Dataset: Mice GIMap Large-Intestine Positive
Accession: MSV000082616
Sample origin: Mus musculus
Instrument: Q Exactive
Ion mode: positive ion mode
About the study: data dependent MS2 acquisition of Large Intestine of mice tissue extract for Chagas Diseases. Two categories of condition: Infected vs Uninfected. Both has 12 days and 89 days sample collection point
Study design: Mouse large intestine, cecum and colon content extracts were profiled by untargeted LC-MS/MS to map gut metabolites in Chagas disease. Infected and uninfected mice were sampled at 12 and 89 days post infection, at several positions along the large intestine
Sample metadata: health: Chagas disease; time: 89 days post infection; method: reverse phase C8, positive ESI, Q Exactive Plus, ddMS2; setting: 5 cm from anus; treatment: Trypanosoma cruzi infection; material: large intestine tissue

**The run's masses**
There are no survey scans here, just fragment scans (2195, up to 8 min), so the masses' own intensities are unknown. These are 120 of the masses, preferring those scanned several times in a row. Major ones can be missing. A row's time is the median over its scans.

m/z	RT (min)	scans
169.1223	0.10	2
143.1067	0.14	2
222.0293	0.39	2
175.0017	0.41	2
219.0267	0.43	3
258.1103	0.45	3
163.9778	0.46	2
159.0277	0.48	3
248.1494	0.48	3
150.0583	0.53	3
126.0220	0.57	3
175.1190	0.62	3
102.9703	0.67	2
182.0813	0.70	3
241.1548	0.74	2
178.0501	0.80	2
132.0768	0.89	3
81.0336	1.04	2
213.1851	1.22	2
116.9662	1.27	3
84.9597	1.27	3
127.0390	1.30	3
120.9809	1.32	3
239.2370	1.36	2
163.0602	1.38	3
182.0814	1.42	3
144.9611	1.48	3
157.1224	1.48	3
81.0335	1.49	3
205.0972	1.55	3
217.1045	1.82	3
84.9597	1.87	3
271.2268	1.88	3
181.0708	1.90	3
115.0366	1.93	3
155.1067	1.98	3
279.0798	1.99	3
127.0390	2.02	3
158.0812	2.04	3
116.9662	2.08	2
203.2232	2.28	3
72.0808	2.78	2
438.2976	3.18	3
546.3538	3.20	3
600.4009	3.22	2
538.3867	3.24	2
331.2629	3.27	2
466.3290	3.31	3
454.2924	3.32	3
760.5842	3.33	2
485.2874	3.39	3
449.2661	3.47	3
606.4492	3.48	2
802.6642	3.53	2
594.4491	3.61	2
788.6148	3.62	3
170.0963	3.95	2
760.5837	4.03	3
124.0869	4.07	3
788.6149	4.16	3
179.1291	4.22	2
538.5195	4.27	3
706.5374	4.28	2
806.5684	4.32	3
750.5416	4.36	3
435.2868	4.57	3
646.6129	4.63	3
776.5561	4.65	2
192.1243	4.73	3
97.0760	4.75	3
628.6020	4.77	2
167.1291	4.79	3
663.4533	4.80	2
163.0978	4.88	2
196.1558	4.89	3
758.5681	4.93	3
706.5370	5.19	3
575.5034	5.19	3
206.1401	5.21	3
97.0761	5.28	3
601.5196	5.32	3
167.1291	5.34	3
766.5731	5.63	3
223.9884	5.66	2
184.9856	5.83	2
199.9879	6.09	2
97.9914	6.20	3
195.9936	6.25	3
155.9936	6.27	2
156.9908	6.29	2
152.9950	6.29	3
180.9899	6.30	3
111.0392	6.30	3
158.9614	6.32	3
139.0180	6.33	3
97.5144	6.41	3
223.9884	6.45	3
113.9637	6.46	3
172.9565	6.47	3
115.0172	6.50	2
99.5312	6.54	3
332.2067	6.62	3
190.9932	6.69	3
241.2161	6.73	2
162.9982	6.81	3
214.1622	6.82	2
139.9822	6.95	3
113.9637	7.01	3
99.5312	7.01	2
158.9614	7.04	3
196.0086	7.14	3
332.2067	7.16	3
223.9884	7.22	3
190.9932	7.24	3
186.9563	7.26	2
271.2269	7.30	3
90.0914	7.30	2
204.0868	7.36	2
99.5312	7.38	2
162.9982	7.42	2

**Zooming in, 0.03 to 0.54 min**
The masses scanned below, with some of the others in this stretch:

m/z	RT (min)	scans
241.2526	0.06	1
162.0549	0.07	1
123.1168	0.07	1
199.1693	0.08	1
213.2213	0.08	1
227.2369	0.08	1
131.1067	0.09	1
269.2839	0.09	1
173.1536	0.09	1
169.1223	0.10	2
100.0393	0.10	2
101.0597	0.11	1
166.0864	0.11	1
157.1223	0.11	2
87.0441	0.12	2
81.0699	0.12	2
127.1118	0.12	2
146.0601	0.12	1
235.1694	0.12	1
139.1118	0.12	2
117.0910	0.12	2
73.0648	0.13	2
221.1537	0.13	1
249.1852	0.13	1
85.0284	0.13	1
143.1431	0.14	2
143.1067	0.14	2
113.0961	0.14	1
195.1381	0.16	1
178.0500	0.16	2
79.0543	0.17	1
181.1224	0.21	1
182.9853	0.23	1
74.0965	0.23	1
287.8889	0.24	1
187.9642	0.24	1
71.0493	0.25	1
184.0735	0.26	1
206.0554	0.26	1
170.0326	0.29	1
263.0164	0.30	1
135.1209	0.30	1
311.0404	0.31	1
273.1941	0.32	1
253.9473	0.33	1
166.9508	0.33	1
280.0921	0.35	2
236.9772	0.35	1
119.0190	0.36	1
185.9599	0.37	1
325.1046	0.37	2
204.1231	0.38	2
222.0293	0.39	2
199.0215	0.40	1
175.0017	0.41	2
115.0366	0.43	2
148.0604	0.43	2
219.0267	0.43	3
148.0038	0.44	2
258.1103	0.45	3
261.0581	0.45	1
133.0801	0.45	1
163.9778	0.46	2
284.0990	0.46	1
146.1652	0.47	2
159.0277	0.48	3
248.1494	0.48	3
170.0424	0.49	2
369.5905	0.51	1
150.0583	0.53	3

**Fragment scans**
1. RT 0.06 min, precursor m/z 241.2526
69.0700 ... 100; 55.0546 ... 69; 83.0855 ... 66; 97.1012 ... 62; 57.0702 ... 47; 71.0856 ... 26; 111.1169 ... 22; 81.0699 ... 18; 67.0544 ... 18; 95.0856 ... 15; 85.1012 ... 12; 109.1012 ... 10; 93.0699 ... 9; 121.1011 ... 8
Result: Ion formula C16H33O+; adduct and structure open.
Peak assignments:
  111.1169: C8H15+ (C8H18O lost)
  109.1012: C8H13+
  97.1012: C7H13+ (C9H20O lost)
  95.0856: C7H11+
  85.1012: C6H13+ (C10H20O lost)
  83.0855: C6H11+ (C10H22O lost)
  81.0699: C6H9+
  71.0856: C5H11+ (C11H22O lost)
  69.0700: C5H9+ (C11H24O lost)
  67.0544: C5H7+
  57.0702: C4H9+ (C12H24O lost)
  55.0546: C4H7+ (C12H26O lost)

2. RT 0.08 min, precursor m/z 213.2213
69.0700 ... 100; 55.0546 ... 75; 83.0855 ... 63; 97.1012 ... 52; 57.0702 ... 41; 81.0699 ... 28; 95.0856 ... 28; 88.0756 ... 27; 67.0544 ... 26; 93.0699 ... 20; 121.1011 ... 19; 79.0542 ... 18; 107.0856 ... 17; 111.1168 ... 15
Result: Ion C14H29O+, likely [M+H]+ of C14H28O; structure open. Class: Fatty Acyls.
Peak assignments:
  111.1168: C8H15+ (C6H14O lost)
  97.1012: C7H13+ (C7H16O lost)
  95.0856: C7H11+
  83.0855: C6H11+ (C8H18O lost)
  81.0699: C6H9+
  69.0700: C5H9+ (C9H20O lost)
  67.0544: C5H7+
  57.0702: C4H9+ (C10H20O lost)
  55.0546: C4H7+ (C10H22O lost)

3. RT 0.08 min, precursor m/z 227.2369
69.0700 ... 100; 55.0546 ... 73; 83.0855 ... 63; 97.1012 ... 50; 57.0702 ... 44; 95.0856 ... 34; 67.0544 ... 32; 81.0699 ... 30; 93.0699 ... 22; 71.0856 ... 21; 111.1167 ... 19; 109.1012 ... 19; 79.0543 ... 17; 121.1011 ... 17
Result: Ion C15H31O+, likely [M+H]+ of C15H30O; structure open.
Peak assignments:
  111.1167: C8H15+ (C7H16O lost)
  109.1012: C8H13+
  97.1012: C7H13+ (C8H18O lost)
  95.0856: C7H11+
  83.0855: C6H11+ (C9H20O lost)
  81.0699: C6H9+
  71.0856: C5H11+ (C10H20O lost)
  69.0700: C5H9+ (C10H22O lost)
  67.0544: C5H7+
  57.0702: C4H9+ (C11H22O lost)
  55.0546: C4H7+ (C11H24O lost)

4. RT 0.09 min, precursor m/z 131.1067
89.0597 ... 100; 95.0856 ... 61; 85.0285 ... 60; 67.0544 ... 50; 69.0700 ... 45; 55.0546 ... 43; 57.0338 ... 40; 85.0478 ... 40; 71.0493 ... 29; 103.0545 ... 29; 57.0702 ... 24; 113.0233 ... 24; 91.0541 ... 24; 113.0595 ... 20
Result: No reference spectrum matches. No confident formula. Neutral losses: 2 H2O to 95.0856, C3H6 to 89.0597. By mass alone: 89.0597 C4H9O2+, 71.0493 C4H7O+, 69.0700 C5H9+, 57.0702 C4H9+, 57.0338 C3H5O+, 55.0546 C4H7+. Often a marker: 89.0597 (polyethylene glycol unit); isomers are possible.

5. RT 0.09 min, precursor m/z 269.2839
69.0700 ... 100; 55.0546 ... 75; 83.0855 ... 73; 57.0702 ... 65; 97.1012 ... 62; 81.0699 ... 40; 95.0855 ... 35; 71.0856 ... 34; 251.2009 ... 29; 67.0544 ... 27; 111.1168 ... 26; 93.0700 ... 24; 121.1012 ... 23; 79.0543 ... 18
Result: Ion C18H37O+, likely [M+H]+ of C18H36O; structure open.
Peak assignments:
  111.1168: C8H15+ (C10H22O lost)
  97.1012: C7H13+ (C11H24O lost)
  95.0855: C7H11+
  83.0855: C6H11+ (C12H26O lost)
  81.0699: C6H9+
  71.0856: C5H11+ (C13H26O lost)
  69.0700: C5H9+
  67.0544: C5H7+
  57.0702: C4H9+
  55.0546: C4H7+

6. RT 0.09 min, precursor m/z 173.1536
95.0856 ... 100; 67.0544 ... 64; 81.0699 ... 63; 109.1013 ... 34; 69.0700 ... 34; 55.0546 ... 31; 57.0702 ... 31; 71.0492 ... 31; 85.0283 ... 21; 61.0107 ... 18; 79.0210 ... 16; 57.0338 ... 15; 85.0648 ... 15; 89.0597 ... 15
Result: Ion formula C10H21O2+; adduct and structure open.
Peak assignments:
  109.1013: C8H13+
  95.0856: C7H11+
  85.0648: C5H9O+ (C5H12O lost)
  81.0699: C6H9+
  71.0492: C4H7O+ (C6H14O lost)
  69.0700: C5H9+ (C5H12O2 lost)
  67.0544: C5H7+
  57.0702: C4H9+ (C6H12O2 lost)
  57.0338: C3H5O+ (C7H16O lost)
  55.0546: C4H7+ (C6H14O2 lost)

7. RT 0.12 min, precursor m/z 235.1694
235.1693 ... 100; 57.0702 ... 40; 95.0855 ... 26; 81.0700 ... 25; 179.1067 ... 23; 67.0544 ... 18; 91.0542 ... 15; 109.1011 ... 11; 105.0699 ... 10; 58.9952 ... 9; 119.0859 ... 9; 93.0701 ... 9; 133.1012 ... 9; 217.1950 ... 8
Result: Formula only (level 4): C15H22O2, [M+H]+.
Peak assignments:
  235.1693: C15H23O2+ (precursor)
  179.1067: C11H15O2+ (C4H8 lost)
  133.1012: C10H13+ (C5H10O2 lost)
  119.0859: C9H11+ (C6H12O2 lost)
  109.1011: C8H13+ (C7H10O2 lost)
  105.0699: C8H9+ (C7H14O2 lost)
  95.0855: C7H11+ (C8H12O2 lost)
  93.0701: C7H9+ (C8H14O2 lost)
  91.0542: C7H7+ (C8H16O2 lost)
  81.0700: C6H9+ (C9H14O2 lost)
  67.0544: C5H7+ (C10H16O2 lost)
  57.0702: C4H9+ (C11H14O2 lost)

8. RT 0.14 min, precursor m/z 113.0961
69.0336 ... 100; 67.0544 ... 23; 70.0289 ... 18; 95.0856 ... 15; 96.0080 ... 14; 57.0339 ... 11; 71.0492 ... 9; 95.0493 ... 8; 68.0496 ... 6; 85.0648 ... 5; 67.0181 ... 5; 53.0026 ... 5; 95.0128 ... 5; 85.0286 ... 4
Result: Ion C7H13O+, likely [M+H]+ of C7H12O; structure open.
Peak assignments:
  95.0856: C7H11+ (H2O lost)
  85.0648: C5H9O+ (C2H4 lost)
  71.0492: C4H7O+ (C3H6 lost)
  69.0336: C4H5O+ (C3H8 lost)
  67.0544: C5H7+ (C2H6O lost)
  57.0339: C3H5O+ (C4H8 lost)
Possible structures for C7H12O [M+H]+ (probability):
  4-Heptenal, CCC=CCCC=O 26%
  1,6-Heptadien-4-ol, C=CCC(O)CC=C 4%
  something else 70%

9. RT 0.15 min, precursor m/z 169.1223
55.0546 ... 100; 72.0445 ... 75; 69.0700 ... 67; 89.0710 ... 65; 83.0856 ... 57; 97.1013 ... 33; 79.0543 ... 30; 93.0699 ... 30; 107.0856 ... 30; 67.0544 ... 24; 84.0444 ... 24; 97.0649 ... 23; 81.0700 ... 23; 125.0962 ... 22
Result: Ion formula C10H17O2+; adduct and structure open.
Peak assignments:
  125.0962: C8H13O+ (C2H4O lost)
  107.0856: C8H11+ (C2H6O2 lost)
  97.1013: C7H13+ (C3H4O2 lost)
  97.0649: C6H9O+ (C4H8O lost)
  93.0699: C7H9+ (C3H8O2 lost)
  83.0856: C6H11+ (C4H6O2 lost)
  81.0700: C6H9+ (C4H8O2 lost)
  79.0543: C6H7+ (C4H10O2 lost)
  69.0700: C5H9+ (C5H8O2 lost)
  67.0544: C5H7+ (C5H10O2 lost)
  55.0546: C4H7+ (C6H10O2 lost)

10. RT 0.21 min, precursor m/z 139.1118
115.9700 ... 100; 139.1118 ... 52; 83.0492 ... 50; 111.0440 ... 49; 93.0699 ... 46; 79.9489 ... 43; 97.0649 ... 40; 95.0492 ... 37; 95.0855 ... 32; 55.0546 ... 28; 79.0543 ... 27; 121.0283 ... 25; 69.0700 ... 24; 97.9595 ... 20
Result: Ion formula C9H15O+; adduct and structure open.
Peak assignments:
  139.1118: C9H15O+ (precursor)
  97.0649: C6H9O+ (C3H6 lost)
  95.0855: C7H11+ (C2H4O lost)
  95.0492: C6H7O+ (C3H8 lost)
  93.0699: C7H9+ (C2H6O lost)
  83.0492: C5H7O+ (C4H8 lost)
  79.0543: C6H7+ (C3H8O lost)
  69.0700: C5H9+ (C4H6O lost)
  55.0546: C4H7+ (C5H8O lost)

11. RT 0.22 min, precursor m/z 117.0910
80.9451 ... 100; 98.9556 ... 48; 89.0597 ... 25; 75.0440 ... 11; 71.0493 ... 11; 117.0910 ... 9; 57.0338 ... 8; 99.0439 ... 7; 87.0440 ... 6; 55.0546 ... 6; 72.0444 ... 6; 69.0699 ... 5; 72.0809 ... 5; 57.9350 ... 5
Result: Ion C6H13O2+, likely [M+H]+ of C6H12O2; structure open.

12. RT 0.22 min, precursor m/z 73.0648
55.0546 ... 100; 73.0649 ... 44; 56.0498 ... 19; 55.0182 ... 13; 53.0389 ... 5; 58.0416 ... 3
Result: Ion C4H9O+, likely [M+H]+ of C4H8O; structure open.
Peak assignments:
  73.0649: C4H9O+ (precursor)
  55.0546: C4H7+ (H2O lost)
Possible structures for C4H8O [M+H]+ (probability):
  Tetrahydrofuran, C1CCOC1 34%
  Butanone, CCC(C)=O 8%
  2-methylpropanal, CC(C)C=O 6%
  Cyclobutanol, OC1CCC1 3%
  something else 49%

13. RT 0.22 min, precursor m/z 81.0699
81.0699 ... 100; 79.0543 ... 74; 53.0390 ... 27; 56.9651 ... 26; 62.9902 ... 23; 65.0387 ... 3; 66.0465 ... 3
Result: Comes out with scan 11, and together they fit one molecule, C6H12O2, as [M+H]+ there and [M+H-2H2O]+ here. The ion is then C6H9+.

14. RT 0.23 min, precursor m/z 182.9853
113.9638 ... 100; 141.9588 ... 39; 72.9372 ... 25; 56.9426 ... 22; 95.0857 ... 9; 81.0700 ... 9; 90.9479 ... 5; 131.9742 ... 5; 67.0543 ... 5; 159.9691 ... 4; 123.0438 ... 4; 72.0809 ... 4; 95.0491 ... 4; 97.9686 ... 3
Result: Reads as inorganic or metal-containing ion.

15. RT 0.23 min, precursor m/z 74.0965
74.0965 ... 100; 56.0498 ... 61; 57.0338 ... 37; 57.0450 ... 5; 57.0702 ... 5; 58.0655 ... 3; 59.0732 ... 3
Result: Best ion formula, uncertain: C4H12N+.

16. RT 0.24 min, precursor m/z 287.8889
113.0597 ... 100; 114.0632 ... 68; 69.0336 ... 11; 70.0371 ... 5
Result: Reads as inorganic or metal-containing ion. A better scan would help confirm this.

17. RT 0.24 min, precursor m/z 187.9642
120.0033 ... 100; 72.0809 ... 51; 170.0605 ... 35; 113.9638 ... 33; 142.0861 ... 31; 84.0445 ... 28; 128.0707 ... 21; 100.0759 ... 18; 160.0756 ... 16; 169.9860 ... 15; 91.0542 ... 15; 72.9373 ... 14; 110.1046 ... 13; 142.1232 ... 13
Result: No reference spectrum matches. No confident formula. Neutral losses: C2H2O3 to 113.9638.

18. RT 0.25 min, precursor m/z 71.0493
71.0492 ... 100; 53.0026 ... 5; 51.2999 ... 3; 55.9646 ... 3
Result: Best ion formula, uncertain: C4H7O+. A better scan would help confirm this.

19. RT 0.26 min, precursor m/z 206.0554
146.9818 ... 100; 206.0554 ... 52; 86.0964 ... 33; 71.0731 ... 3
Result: Likely Phosphocholine, C[N+](C)(C)CCOP(=O)([O-])O (C5H14NO4P, [M+Na]+). Class: Organic phosphoric acids and derivatives.
Peak assignments:
  206.0554: C5H14NNaO4P+ (precursor)
  146.9818: C2H5NaO4P+ (C3H9N lost)
  86.0964: C5H12N+ (H2NaO4P lost)
Possible structures for C5H14NO4P [M+Na]+ (probability):
  Phosphocholine, C[N+](C)(C)CCOP(=O)([O-])O 90%
  something else 10%

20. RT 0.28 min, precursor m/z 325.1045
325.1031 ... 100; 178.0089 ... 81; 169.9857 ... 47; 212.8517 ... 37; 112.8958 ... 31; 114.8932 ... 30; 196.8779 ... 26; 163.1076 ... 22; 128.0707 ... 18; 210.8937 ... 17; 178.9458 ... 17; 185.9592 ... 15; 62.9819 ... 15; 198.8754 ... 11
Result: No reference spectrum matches. No confident formula. By mass alone: 163.1076 C6H15N2O3+, 128.0707 C6H10NO2+.

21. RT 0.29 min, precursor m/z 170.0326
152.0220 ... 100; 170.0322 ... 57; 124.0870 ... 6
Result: Likely Creatine, CN(CC(=O)O)C(=N)N (C4H9N3O2, [M+K]+). This ion alone may not settle the call.
Peak assignments:
  170.0322: C4H9KN3O2+ (precursor)
  152.0220: C4H7KN3O+ (H2O lost)

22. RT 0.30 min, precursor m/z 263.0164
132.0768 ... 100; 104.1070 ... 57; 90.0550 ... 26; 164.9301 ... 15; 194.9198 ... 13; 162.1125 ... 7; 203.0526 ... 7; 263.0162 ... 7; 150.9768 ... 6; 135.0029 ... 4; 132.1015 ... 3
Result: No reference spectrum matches. No confident formula.

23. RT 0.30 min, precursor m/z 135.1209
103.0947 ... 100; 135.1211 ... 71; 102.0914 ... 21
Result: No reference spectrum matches. No confident formula. Neutral losses: CH4O to 103.0947.

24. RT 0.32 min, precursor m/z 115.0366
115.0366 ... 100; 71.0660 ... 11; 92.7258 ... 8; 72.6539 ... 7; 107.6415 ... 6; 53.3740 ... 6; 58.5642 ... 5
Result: Ion formula C3H8NaO3+; adduct and structure open. This ion alone may not settle the call.

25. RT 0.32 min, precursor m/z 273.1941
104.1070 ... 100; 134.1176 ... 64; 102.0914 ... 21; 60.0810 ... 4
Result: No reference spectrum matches. No confident formula. By mass alone: 134.1176 C6H16NO2+, 104.1070 C5H14NO+, 102.0914 C5H12NO+. Often a marker: 104.1070 (choline); isomers are possible.

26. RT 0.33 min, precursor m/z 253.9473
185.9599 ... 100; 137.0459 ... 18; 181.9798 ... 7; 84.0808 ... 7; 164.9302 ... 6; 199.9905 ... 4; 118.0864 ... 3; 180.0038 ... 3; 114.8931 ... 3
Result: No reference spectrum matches. No confident formula.

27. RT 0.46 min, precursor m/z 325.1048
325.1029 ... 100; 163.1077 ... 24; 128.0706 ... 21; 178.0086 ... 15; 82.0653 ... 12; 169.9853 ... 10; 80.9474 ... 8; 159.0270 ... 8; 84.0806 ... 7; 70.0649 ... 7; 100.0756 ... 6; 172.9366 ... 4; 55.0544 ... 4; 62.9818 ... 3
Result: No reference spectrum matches. No confident formula. By mass alone: 163.1077 C6H15N2O3+, 128.0706 C6H10NO2+, 100.0756 C5H10NO+, 84.0806 C5H10N+, 82.0653 C5H8N+, 70.0649 C4H8N+, 55.0544 C4H7+. Often a marker: 84.0806 (lysine or pipecolate immonium), 70.0649 (proline immonium); isomers are possible.

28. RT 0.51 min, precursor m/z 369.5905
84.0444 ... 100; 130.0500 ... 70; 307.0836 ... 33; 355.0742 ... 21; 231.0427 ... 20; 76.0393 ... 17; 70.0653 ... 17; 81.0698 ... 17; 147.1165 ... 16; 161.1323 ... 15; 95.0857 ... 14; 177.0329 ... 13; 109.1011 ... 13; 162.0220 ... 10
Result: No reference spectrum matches. No confident formula. By mass alone: 161.1323 C12H17+, 147.1165 C11H15+, 130.0500 C5H8NO3+, 109.1011 C8H13+, 95.0857 C7H11+, 84.0444 C4H6NO+, 81.0698 C6H9+, 76.0393 C2H6NO2+, 70.0653 C4H8N+. Often a marker: 84.0444 (glutamate or glutamine fragment), 70.0653 (proline immonium); isomers are possible.

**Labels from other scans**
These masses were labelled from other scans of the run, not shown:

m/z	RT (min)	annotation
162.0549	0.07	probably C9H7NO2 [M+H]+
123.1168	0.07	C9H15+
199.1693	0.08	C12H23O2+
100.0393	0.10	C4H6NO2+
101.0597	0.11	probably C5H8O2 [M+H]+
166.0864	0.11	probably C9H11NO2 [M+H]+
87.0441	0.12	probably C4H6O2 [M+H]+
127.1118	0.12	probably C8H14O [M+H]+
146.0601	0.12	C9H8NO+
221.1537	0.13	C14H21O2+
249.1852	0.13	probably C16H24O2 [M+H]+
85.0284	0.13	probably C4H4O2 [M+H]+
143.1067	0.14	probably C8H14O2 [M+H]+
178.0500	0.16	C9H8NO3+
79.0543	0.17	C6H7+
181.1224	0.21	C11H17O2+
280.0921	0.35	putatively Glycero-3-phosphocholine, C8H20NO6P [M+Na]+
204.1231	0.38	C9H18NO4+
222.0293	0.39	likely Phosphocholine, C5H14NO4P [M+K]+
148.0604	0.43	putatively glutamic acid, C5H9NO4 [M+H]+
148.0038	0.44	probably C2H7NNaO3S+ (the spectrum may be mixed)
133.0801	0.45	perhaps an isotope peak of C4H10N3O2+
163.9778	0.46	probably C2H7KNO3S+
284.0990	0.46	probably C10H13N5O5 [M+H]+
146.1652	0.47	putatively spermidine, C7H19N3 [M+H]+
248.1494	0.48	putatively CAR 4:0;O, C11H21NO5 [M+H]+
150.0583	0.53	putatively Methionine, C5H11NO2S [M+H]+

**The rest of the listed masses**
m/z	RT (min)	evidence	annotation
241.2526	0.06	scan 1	C16H33O+
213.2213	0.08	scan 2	probably C14H28O [M+H]+
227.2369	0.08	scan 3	probably C15H30O [M+H]+
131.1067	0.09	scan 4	unassigned
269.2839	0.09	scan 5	probably C18H36O [M+H]+
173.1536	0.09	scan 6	C10H21O2+
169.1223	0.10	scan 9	C10H17O2+
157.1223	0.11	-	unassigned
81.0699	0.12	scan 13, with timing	probably [M+H-2H2O]+ of the molecule that gives 117.0910 (C6H12O2)
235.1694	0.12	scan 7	probably C15H22O2 [M+H]+
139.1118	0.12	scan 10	C9H15O+
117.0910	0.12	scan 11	probably C6H12O2 [M+H]+
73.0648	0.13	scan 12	probably C4H8O [M+H]+
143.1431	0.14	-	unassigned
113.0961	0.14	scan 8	probably C7H12O [M+H]+
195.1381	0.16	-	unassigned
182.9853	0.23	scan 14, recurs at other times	probably an inorganic or metal-containing ion (perhaps background, or a peak's tail)
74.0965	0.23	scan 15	tentatively C4H12N+
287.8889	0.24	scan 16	probably an inorganic or metal-containing ion
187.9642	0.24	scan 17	unassigned
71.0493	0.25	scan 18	tentatively C4H7O+
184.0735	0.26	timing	probably [M+H]+ of the molecule that gives 206.0554 (likely Phosphocholine)
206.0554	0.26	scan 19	likely Phosphocholine, C5H14NO4P [M+Na]+
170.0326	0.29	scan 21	likely Creatine, C4H9N3O2 [M+K]+
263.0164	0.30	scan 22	unassigned
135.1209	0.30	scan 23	unassigned
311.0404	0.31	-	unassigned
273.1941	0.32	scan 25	unassigned
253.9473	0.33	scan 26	unassigned
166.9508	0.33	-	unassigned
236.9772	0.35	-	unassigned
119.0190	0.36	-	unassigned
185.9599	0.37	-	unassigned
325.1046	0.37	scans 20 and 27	unassigned
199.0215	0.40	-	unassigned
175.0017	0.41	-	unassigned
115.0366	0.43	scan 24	probably C3H8NaO3+
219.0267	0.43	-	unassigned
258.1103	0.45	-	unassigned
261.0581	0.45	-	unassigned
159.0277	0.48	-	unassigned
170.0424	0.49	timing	probably [M+Na]+ of the molecule that gives 148.0604 (putatively glutamic acid)
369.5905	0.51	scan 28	unassigned

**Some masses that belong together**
- At 0.12 min, 2 masses probably come from one molecule, C6H12O2: 117.0910 [M+H]+ and 81.0699 [M+H-2H2O]+.
- At 0.26 min, 2 masses probably come from one molecule, likely Phosphocholine (C5H14NO4P): 206.0554 [M+Na]+ and 184.0735 [M+H]+.
- At 0.43 min, 2 masses probably come from one molecule, putatively glutamic acid (C5H9NO4): 148.0604 [M+H]+ and 170.0424 [M+Na]+.